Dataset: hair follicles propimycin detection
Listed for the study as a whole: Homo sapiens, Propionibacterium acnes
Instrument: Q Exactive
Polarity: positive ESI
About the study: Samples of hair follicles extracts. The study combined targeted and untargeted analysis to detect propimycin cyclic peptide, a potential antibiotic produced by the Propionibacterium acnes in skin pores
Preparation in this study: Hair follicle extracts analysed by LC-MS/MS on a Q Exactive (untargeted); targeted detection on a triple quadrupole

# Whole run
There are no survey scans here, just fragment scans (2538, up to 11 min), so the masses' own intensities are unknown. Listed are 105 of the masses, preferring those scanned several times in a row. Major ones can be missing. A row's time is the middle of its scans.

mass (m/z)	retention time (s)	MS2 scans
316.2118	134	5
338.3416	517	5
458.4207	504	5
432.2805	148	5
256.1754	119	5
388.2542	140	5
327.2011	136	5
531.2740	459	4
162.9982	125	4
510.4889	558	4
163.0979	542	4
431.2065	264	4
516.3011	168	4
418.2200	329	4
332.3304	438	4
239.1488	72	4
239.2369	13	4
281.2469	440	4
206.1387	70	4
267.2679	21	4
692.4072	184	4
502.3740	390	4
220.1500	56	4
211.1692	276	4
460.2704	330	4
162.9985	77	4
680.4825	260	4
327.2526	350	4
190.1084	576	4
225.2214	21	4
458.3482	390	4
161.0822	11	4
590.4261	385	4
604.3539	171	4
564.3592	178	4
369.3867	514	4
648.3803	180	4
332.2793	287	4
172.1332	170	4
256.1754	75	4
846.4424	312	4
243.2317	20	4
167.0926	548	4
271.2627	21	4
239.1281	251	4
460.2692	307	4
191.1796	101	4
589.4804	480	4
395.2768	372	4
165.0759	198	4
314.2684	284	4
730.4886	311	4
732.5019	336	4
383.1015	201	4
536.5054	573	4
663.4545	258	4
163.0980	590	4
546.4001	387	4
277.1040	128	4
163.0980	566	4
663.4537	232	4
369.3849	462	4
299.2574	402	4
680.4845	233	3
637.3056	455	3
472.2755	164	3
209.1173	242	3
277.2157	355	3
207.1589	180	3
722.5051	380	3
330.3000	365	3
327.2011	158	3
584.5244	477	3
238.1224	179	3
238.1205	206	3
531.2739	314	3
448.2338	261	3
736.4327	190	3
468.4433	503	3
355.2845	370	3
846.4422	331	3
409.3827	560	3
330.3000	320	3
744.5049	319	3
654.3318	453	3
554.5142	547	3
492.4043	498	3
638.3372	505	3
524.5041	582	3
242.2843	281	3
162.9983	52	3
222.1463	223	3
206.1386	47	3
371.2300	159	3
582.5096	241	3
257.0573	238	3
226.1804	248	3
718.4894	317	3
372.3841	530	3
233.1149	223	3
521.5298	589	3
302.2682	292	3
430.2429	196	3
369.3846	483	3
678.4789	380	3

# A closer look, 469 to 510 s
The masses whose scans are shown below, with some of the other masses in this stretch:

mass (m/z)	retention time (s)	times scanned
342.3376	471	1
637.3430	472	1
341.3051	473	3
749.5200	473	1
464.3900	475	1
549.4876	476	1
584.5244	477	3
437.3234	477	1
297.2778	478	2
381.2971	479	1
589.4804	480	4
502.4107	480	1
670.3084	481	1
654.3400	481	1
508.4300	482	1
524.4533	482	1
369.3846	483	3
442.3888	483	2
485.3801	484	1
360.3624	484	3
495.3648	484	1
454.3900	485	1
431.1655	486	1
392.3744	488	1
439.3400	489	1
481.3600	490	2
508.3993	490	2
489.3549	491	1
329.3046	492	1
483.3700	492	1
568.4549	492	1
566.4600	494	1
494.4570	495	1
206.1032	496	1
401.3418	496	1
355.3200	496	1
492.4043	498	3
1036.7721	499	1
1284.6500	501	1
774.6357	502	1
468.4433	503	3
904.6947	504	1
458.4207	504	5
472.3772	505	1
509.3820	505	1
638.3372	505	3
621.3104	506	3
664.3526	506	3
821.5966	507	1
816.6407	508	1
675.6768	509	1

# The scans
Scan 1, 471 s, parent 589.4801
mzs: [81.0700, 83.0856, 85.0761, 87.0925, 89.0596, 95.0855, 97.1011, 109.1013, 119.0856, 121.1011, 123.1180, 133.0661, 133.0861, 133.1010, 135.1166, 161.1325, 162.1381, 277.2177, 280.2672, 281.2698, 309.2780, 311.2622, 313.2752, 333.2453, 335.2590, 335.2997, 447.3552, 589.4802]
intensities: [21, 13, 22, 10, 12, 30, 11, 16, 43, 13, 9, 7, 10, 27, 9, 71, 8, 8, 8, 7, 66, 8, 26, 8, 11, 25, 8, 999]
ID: Ion C35H66NaO5+, likely [M+Na]+ of C35H66O5; structure open. Estimated probability 0.90. Class: Glycerolipids. This scan alone may not settle the call.
Peaks:
m/z 81.0700 C6H9+
m/z 83.0856 C6H11+
m/z 95.0855 C7H11+
m/z 97.1011 C7H13+
m/z 109.1013 C8H13+
m/z 119.0856 C9H11+
m/z 133.1010 C10H13+
m/z 161.1325 C12H17+
m/z 277.2177 C18H29O2+
m/z 313.2752 C19H37O3+
m/z 335.2590 C21H35O3+
m/z 589.4802 C35H66NaO5+ precursor

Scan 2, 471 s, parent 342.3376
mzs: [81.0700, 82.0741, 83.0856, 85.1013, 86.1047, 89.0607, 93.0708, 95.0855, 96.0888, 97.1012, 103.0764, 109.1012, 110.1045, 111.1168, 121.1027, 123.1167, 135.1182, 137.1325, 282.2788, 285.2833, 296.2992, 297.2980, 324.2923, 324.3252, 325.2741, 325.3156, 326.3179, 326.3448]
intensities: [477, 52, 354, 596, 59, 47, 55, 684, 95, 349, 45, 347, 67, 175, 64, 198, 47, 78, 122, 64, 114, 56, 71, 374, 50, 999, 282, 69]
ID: Small ions: 137.1325 C10H17+, 111.1168 C8H15+, 109.1012 C8H13+, 97.1012 C7H13+, 95.0855 C7H11+, 85.1013 C6H13+, 83.0856 C6H11+, 81.0700 C6H9+. Formula: undetermined. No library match.

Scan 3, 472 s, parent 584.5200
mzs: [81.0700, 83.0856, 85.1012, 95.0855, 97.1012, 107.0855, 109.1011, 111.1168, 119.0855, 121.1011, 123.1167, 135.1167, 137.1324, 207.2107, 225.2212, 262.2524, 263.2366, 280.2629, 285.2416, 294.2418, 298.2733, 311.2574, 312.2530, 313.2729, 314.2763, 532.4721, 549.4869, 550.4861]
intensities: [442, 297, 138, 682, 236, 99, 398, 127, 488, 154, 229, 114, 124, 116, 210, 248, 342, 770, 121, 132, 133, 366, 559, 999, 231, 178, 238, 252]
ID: Elutes with scan 1, and the two masses fit one molecule, C35H66O5, as [M+Na]+ there and [M+NH4]+ here. Going by this scan only: Small ions: 137.1324 C10H17+, 119.0855 C9H11+, 111.1168 C8H15+, 109.1011 C8H13+, 107.0855 C8H11+, 97.1012 C7H13+, 95.0855 C7H11+, 85.1012 C6H13+, 83.0856 C6H11+, 81.0700 C6H9+. Formula: undetermined. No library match.

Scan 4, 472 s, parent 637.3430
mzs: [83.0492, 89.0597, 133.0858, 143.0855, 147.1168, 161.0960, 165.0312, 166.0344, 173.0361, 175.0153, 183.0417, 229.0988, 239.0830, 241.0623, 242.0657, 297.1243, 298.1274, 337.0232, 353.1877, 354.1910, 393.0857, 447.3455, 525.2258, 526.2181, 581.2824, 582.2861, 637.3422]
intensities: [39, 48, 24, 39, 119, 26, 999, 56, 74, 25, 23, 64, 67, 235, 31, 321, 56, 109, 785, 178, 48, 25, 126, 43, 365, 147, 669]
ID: Precursor loses C4H8 to 581.2824. Small ions: 147.1168 C11H15+. Formula: undetermined. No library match.

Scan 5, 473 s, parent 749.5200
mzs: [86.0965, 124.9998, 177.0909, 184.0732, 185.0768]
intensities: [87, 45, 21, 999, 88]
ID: A weak lead: SM 37:7;O3, C42H73N2O7P, [M+H]+. Estimated probability 0.59.
Peaks:
m/z 86.0965 C5H12N+
m/z 124.9998 C2H6O4P+
m/z 184.0732 C5H15NO4P+

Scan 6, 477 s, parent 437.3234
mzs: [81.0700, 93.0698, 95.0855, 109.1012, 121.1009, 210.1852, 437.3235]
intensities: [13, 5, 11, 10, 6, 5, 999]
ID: Best ion formula, uncertain: C24H46NaO5+. Another ion of the same compound would help confirm this. Estimated probability 0.72.
Peaks:
m/z 81.0700 C6H9+
m/z 93.0698 C7H9+
m/z 95.0855 C7H11+
m/z 109.1012 C8H13+
m/z 437.3235 C24H46NaO5+ precursor

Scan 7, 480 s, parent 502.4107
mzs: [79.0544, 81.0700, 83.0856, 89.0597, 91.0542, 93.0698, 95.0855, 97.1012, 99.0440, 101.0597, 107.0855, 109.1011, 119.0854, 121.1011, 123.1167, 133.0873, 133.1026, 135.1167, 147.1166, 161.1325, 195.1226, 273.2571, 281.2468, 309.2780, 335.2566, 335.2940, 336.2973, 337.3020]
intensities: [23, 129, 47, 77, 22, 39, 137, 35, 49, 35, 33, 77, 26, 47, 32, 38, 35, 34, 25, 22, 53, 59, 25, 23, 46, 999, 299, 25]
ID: Small ions: 109.1011 C8H13+, 95.0855 C7H11+, 89.0597 C4H9O2+, 81.0700 C6H9+. Formula: undetermined. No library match.

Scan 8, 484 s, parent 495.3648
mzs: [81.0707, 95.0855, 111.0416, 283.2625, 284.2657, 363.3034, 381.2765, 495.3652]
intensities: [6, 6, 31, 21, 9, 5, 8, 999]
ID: Small ions: 95.0855 C7H11+, 81.0707 C6H9+. Candidate ion formulas, none certain: C27H52NaO6+ 0.22. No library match.

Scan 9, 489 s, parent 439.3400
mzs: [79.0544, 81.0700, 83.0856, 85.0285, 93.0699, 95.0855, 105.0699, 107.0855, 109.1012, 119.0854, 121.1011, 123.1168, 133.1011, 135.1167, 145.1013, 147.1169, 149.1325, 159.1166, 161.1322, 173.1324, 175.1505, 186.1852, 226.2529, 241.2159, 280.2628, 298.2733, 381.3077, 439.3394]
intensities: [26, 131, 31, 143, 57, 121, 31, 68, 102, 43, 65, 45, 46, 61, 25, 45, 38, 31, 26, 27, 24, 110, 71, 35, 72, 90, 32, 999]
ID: Small ions: 173.1324 C13H17+, 161.1322 C12H17+, 159.1166 C12H15+, 149.1325 C11H17+, 147.1169 C11H15+, 145.1013 C11H13+, 133.1011 C10H13+, 119.0854 C9H11+, 109.1012 C8H13+, 107.0855 C8H11+, 105.0699 C8H9+, 95.0855 C7H11+, 93.0699 C7H9+, 85.0285 C4H5O2+, 83.0856 C6H11+, 81.0700 C6H9+, 79.0544 C6H7+. Formula: undetermined. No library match. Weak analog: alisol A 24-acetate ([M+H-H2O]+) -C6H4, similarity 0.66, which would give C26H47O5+.

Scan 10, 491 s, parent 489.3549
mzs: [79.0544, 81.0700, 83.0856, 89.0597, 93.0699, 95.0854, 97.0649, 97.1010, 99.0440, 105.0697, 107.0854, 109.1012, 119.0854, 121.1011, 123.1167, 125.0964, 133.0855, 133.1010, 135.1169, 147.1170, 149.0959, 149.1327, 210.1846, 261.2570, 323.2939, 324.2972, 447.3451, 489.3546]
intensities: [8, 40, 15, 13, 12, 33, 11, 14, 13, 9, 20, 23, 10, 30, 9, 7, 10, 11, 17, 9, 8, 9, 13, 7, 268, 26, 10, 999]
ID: Small ions: 109.1012 C8H13+, 107.0854 C8H11+, 97.1010 C7H13+, 95.0854 C7H11+, 83.0856 C6H11+, 81.0700 C6H9+. Candidate ion formulas, none certain: C30H49O5+ 0.21; C25H49N2O7+ 0.10. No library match.

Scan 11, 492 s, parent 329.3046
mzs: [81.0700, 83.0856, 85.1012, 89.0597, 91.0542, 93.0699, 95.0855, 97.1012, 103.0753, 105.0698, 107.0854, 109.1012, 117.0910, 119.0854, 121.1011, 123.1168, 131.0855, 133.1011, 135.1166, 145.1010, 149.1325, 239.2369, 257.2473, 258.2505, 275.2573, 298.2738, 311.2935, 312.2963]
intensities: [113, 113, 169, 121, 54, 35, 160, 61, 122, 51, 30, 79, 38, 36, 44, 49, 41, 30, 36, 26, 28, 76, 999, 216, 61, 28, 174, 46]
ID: Ion C20H41O3+, likely [M+H]+ of C20H40O3; structure open. Estimated probability 0.99. Class: Fatty Acyls.
Peaks:
m/z 81.0700 C6H9+
m/z 83.0856 C6H11+
m/z 85.1012 C6H13+
m/z 91.0542 C7H7+
m/z 95.0855 C7H11+
m/z 97.1012 C7H13+
m/z 103.0753 C5H11O2+
m/z 105.0698 C8H9+
m/z 109.1012 C8H13+
m/z 239.2369 C16H31O+ (loss of C4H10O2)
m/z 257.2473 C16H33O2+ (loss of C4H8O)
m/z 275.2573 C16H35O3+ (loss of C4H6)
m/z 311.2935 C20H39O2+ (loss of H2O)
Candidates for C20H40O3 [M+H]+, with the chance of each:
2-hydroxybutyl hexadecanoate, CCCCCCCCCCCCCCCC(=O)OCC(O)CC 0.08
3-hydroxybutyl hexadecanoate, CCCCCCCCCCCCCCCC(=O)OCCC(C)O 0.04
something else 0.88

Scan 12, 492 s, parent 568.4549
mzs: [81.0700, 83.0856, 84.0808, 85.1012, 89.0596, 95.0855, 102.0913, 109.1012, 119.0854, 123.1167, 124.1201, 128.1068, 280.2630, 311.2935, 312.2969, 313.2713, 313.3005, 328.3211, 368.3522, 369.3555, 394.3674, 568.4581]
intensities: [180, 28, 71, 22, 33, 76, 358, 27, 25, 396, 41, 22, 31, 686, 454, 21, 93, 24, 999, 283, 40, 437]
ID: Ion C33H62NO6+, likely [M+H]+ of C33H61NO6; structure open. Estimated probability 0.94. Class: Fatty Acyls.
Peaks:
m/z 81.0700 C6H9+
m/z 84.0808 C5H10N+
m/z 95.0855 C7H11+
m/z 102.0913 C5H12NO+
m/z 311.2935 C20H39O2+
m/z 368.3522 C23H46NO2+
m/z 568.4581 C33H62NO6+ precursor
Candidates for C33H61NO6 [M+H]+, with the chance of each:
CCCCCCCCCCCCCCCCCC(=O)OCCN1C(C)(C)CC(OC(=O)CCC(=O)O)CC1(C)C (in silico) 0.22
something else 0.78

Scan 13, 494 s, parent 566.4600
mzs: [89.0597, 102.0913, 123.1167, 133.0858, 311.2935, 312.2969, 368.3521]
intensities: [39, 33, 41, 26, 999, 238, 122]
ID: [M+NH4]+ of C30H60O8; probably CCCCCCCCCCCCCCCCCC(=O)OCCOCCOCCOCCOCCOCCO or a near isomer. Estimated probability 0.71. Class: Fatty Acyls.
Peaks:
m/z 311.2935 C20H39O2+

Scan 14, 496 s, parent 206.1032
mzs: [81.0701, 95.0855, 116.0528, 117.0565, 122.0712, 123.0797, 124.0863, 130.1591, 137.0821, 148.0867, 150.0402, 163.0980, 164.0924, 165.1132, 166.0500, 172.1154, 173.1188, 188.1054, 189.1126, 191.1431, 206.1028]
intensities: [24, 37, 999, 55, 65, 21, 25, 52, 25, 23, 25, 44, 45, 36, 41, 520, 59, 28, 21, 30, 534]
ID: Precursor loses H2S to 172.1154. Candidate ion formulas, none certain: C9H20NS2+ 0.55. Top candidate: [M+H]+ of C9H19NS2. If C9H20NS2+: fragments: 172.1154 C9H18NS+, 130.1591 C8H20N+, 116.0528 C5H10NS+. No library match.

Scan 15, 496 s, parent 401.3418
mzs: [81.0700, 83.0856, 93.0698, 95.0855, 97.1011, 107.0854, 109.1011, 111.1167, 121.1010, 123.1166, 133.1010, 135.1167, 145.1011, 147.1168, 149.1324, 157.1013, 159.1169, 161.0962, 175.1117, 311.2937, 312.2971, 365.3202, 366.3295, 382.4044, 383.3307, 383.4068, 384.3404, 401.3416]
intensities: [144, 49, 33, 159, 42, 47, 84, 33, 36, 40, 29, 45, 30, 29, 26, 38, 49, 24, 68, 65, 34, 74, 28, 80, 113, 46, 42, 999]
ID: [M+H]+ of C27H44O2; probably 7-Oxocholesterol, CC(C)CCCC(C)C1CCC2C3C(=O)C=C4CC(O)CCC4(C)C3CCC12C or a near isomer. Estimated probability 0.74. Class: Steroids and steroid derivatives.
Peaks:
m/z 81.0700 C6H9+
m/z 83.0856 C6H11+
m/z 93.0698 C7H9+
m/z 95.0855 C7H11+
m/z 97.1011 C7H13+
m/z 107.0854 C8H11+
m/z 109.1011 C8H13+
m/z 111.1167 C8H15+
m/z 133.1010 C10H13+
m/z 145.1011 C11H13+
m/z 147.1168 C11H15+
m/z 149.1324 C11H17+
m/z 157.1013 C12H13+
m/z 159.1169 C12H15+
m/z 161.0962 C11H13O+
m/z 175.1117 C12H15O+
m/z 311.2937 C20H39O2+ (loss of C7H6)
m/z 365.3202 C27H41+ (loss of 2 H2O)
m/z 366.3295 C27H42+•
m/z 383.3307 C27H43O+ (loss of H2O)
m/z 384.3404 C27H44O+•
m/z 401.3416 C27H45O2+ precursor
Candidates for C27H44O2 [M+H]+, with the chance of each:
7-Oxocholesterol, CC(C)CCCC(C)C1CCC2C3C(=O)C=C4CC(O)CCC4(C)C3CCC12C 0.44
CC(C)CCCC(C)C1CCC2C3C(=O)C4OC45CCCCC5(C)C3CCC12C 0.06
7-Dehydrocholesterol 5,6-oxide, CC(C)CCCC(C)C1CCC2C3=CC4OC45CC(O)CCC5(C)C3CCC21C 0.04
something else 0.46

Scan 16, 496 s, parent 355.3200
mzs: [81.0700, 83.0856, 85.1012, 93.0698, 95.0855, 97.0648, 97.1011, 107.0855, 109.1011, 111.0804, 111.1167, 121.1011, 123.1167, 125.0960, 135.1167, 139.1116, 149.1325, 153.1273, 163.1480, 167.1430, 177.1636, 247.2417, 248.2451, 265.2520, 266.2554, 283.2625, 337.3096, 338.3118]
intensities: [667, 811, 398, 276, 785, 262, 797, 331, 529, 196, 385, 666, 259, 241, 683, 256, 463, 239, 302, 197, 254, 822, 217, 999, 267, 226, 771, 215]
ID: Ion formula C22H43O3+; adduct and structure open. Estimated probability 1.00. Class: Fatty Acyls.
Peaks:
m/z 81.0700 C6H9+
m/z 83.0856 C6H11+
m/z 85.1012 C6H13+
m/z 93.0698 C7H9+
m/z 95.0855 C7H11+
m/z 97.0648 C6H9O+
m/z 97.1011 C7H13+
m/z 107.0855 C8H11+
m/z 109.1011 C8H13+
m/z 111.0804 C7H11O+
m/z 111.1167 C8H15+
m/z 125.0960 C8H13O+
m/z 139.1116 C9H15O+
m/z 149.1325 C11H17+
m/z 153.1273 C10H17O+
m/z 163.1480 C12H19+
m/z 167.1430 C11H19O+ (loss of C11H24O2)
m/z 177.1636 C13H21+
m/z 265.2520 C18H33O+ (loss of C4H10O2)
m/z 283.2625 C18H35O2+ (loss of C4H8O)
m/z 337.3096 C22H41O2+ (loss of H2O)

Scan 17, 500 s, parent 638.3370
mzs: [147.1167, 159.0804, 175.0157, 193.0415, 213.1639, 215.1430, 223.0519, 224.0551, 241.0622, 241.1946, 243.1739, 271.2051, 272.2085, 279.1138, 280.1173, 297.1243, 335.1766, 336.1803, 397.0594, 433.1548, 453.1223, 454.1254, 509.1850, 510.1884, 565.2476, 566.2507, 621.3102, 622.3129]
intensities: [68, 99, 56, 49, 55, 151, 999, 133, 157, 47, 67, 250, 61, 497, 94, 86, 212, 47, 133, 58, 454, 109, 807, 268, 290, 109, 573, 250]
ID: Tentatively CC(C)(C)c1ccc(OP2OCC3(CO2)COP(=O)(Oc2ccc(C(C)(C)C)cc2C(C)(C)C)OC3)c(C(C)(C)C)c1 (C33H50O7P2, [M+NH4]+). Estimated probability 0.55.
Peaks:
m/z 147.1167 C11H15+
m/z 159.0804 C11H11O+
m/z 175.0157 C6H8O4P+
m/z 213.1639 C16H21+
m/z 215.1430 C15H19O+
m/z 223.0519 C11H12O3P+
m/z 241.0622 C11H14O4P+
m/z 241.1946 C18H25+
m/z 243.1739 C17H23O+
m/z 271.2051 C19H27O+
m/z 279.1138 C15H20O3P+
m/z 297.1243 C15H22O4P+
m/z 397.0594 C17H19O7P2+
m/z 433.1548 C19H31O7P2+
m/z 453.1223 C21H27O7P2+ (loss of C12H27N)
m/z 509.1850 C25H35O7P2+ (loss of C8H19N)
m/z 565.2476 C29H43O7P2+ (loss of C4H11N)
m/z 621.3102 C33H51O7P2+ (loss of NH3)
Candidates for C33H50O7P2 [M+NH4]+, with the chance of each:
CC(C)(C)c1ccc(OP2OCC3(CO2)COP(=O)(Oc2ccc(C(C)(C)C)cc2C(C)(C)C)OC3)c(C(C)(C)C)c1 0.55
something else 0.45

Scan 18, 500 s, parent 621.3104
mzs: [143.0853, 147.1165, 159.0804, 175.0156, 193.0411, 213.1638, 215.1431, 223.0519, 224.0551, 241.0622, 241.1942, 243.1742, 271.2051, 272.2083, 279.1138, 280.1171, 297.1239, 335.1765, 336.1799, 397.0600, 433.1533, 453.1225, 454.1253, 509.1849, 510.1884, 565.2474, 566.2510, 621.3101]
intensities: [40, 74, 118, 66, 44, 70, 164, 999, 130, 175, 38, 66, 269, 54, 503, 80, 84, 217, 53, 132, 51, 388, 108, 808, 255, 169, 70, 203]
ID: Appears at about the same time as scan 17, and together they fit one molecule, C33H50O7P2, as [M+NH4]+ there and [M+H]+ here. That would make the ion C33H51O7P2+.
Peaks:
m/z 143.0853 C11H11+
m/z 147.1165 C11H15+
m/z 159.0804 C11H11O+
m/z 175.0156 C6H8O4P+
m/z 213.1638 C16H21+
m/z 215.1431 C15H19O+
m/z 223.0519 C11H12O3P+
m/z 241.0622 C11H14O4P+
m/z 243.1742 C17H23O+
m/z 271.2051 C19H27O+
m/z 279.1138 C15H20O3P+
m/z 297.1239 C15H22O4P+
m/z 397.0600 C17H19O7P2+
m/z 433.1533 C19H31O7P2+ (loss of C14H20)
m/z 453.1225 C21H27O7P2+ (loss of C12H24)
m/z 509.1849 C25H35O7P2+ (loss of C8H16)
m/z 565.2474 C29H43O7P2+ (loss of C4H8)
m/z 621.3101 C33H51O7P2+ precursor

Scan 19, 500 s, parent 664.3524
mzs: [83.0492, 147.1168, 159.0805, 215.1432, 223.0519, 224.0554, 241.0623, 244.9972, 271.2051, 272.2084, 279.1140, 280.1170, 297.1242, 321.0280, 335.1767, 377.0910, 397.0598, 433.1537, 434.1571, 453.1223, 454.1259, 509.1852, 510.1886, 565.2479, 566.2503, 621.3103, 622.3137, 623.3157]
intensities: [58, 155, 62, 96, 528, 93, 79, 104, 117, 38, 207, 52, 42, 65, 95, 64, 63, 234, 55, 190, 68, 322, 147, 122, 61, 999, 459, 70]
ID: Small ions: 147.1168 C11H15+, 83.0492 C5H7O+. Formula: undetermined. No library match.

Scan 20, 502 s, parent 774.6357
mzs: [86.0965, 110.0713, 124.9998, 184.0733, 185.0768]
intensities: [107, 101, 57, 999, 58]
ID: ether phosphatidylcholine; PC O-36:1; C44H88NO7P; [M+H]+.
Peaks:
m/z 86.0965 C5H12N+
m/z 124.9998 C2H6O4P+
m/z 184.0733 C5H15NO4P+

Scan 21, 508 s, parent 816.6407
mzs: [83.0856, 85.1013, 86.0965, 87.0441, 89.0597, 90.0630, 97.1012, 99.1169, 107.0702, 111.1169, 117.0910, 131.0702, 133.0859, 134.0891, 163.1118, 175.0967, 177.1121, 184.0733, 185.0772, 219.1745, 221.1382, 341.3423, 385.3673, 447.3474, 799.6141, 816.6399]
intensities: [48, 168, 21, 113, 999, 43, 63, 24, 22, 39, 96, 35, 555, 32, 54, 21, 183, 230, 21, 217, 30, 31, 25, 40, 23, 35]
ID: Ion C42H90NO13+, likely [M+NH4]+ of C42H86O13; structure open. Estimated probability 0.95. Class: Organooxygen compounds.
Peaks:
m/z 83.0856 C6H11+
m/z 85.1013 C6H13+
m/z 87.0441 C4H7O2+
m/z 89.0597 C4H9O2+
m/z 97.1012 C7H13+
m/z 117.0910 C6H13O2+
m/z 133.0859 C6H13O3+
m/z 163.1118 C11H15O+
m/z 177.1121 C8H17O4+
m/z 219.1745 C15H23O+
m/z 816.6399 C42H90NO13+ precursor

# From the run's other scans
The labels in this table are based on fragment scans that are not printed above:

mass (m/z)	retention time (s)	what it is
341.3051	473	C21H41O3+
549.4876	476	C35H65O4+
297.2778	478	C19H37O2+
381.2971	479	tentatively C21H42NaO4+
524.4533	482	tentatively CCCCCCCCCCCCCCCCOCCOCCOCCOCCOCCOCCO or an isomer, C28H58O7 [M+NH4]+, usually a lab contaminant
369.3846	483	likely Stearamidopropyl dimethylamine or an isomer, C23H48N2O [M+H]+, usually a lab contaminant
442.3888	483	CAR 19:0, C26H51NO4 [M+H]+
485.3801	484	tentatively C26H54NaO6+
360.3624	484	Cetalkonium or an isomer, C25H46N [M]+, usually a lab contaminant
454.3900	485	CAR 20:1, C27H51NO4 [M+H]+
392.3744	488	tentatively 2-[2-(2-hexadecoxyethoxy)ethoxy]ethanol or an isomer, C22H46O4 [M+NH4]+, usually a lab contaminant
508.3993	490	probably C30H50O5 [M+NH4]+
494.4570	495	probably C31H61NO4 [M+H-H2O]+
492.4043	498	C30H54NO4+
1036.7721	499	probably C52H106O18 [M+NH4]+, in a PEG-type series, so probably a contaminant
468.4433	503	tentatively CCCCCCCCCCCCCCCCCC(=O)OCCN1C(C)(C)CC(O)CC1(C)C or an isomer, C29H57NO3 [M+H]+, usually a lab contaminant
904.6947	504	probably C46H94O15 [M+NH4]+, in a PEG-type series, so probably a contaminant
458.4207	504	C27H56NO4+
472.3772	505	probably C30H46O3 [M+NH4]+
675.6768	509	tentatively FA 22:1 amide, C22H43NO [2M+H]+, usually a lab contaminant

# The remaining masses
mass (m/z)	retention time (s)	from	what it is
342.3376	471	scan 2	not assigned
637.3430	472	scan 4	not assigned
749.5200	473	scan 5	tentatively SM 37:7;O3, C42H73N2O7P [M+H]+
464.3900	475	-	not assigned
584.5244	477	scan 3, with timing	probably [M+NH4]+ of the molecule that gives 589.4804 (C35H66O5)
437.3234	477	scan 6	tentatively C24H46NaO5+
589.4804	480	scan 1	probably C35H66O5 [M+Na]+
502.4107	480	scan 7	not assigned
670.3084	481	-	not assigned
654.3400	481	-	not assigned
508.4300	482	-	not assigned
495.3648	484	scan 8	not assigned
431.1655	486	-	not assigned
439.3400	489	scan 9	not assigned
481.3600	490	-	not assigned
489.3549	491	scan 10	not assigned
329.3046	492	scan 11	probably C20H40O3 [M+H]+
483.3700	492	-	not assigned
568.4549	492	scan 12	probably C33H61NO6 [M+H]+
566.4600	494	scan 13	likely CCCCCCCCCCCCCCCCCC(=O)OCCOCCOCCOCCOCCOCCO or an isomer, C30H60O8 [M+NH4]+, usually a lab contaminant
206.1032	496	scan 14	not assigned
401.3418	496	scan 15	likely 7-Oxocholesterol or an isomer, C27H44O2 [M+H]+
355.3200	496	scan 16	C22H43O3+
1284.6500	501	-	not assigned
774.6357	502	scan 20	PC O-36:1, C44H88NO7P [M+H]+
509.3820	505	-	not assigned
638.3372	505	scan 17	tentatively CC(C)(C)c1ccc(OP2OCC3(CO2)COP(=O)(Oc2ccc(C(C)(C)C)cc2C(C)(C)C)OC3)c(C(C)(C)C)c1, C33H50O7P2 [M+NH4]+, usually a lab contaminant
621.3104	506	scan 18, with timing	probably [M+H]+ of the molecule that gives 638.3372 (C33H50O7P2), usually a lab contaminant
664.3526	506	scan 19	not assigned
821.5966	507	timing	probably [M+Na]+ of the molecule that gives 816.6407 (C42H86O13), in a PEG-type series, so probably a contaminant
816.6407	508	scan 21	probably C42H86O13 [M+NH4]+, in a PEG-type series, so probably a contaminant

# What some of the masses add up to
- At 480 s, 2 masses probably come from one molecule, C35H66O5: 589.4804 [M+Na]+ and 584.5244 [M+NH4]+.
- At 505 s, 2 masses probably come from one molecule, tentatively CC(C)(C)c1ccc(OP2OCC3(CO2)COP(=O)(Oc2ccc(C(C)(C)C)cc2C(C)(C)C)OC3)c(C(C)(C)C)c1 (C33H50O7P2), usually a lab contaminant: 638.3372 [M+NH4]+ and 621.3104 [M+H]+.
- At 508 s, 2 masses probably come from one molecule, C42H86O13, in a PEG-type series, so probably a contaminant: 816.6407 [M+NH4]+ and 821.5966 [M+Na]+.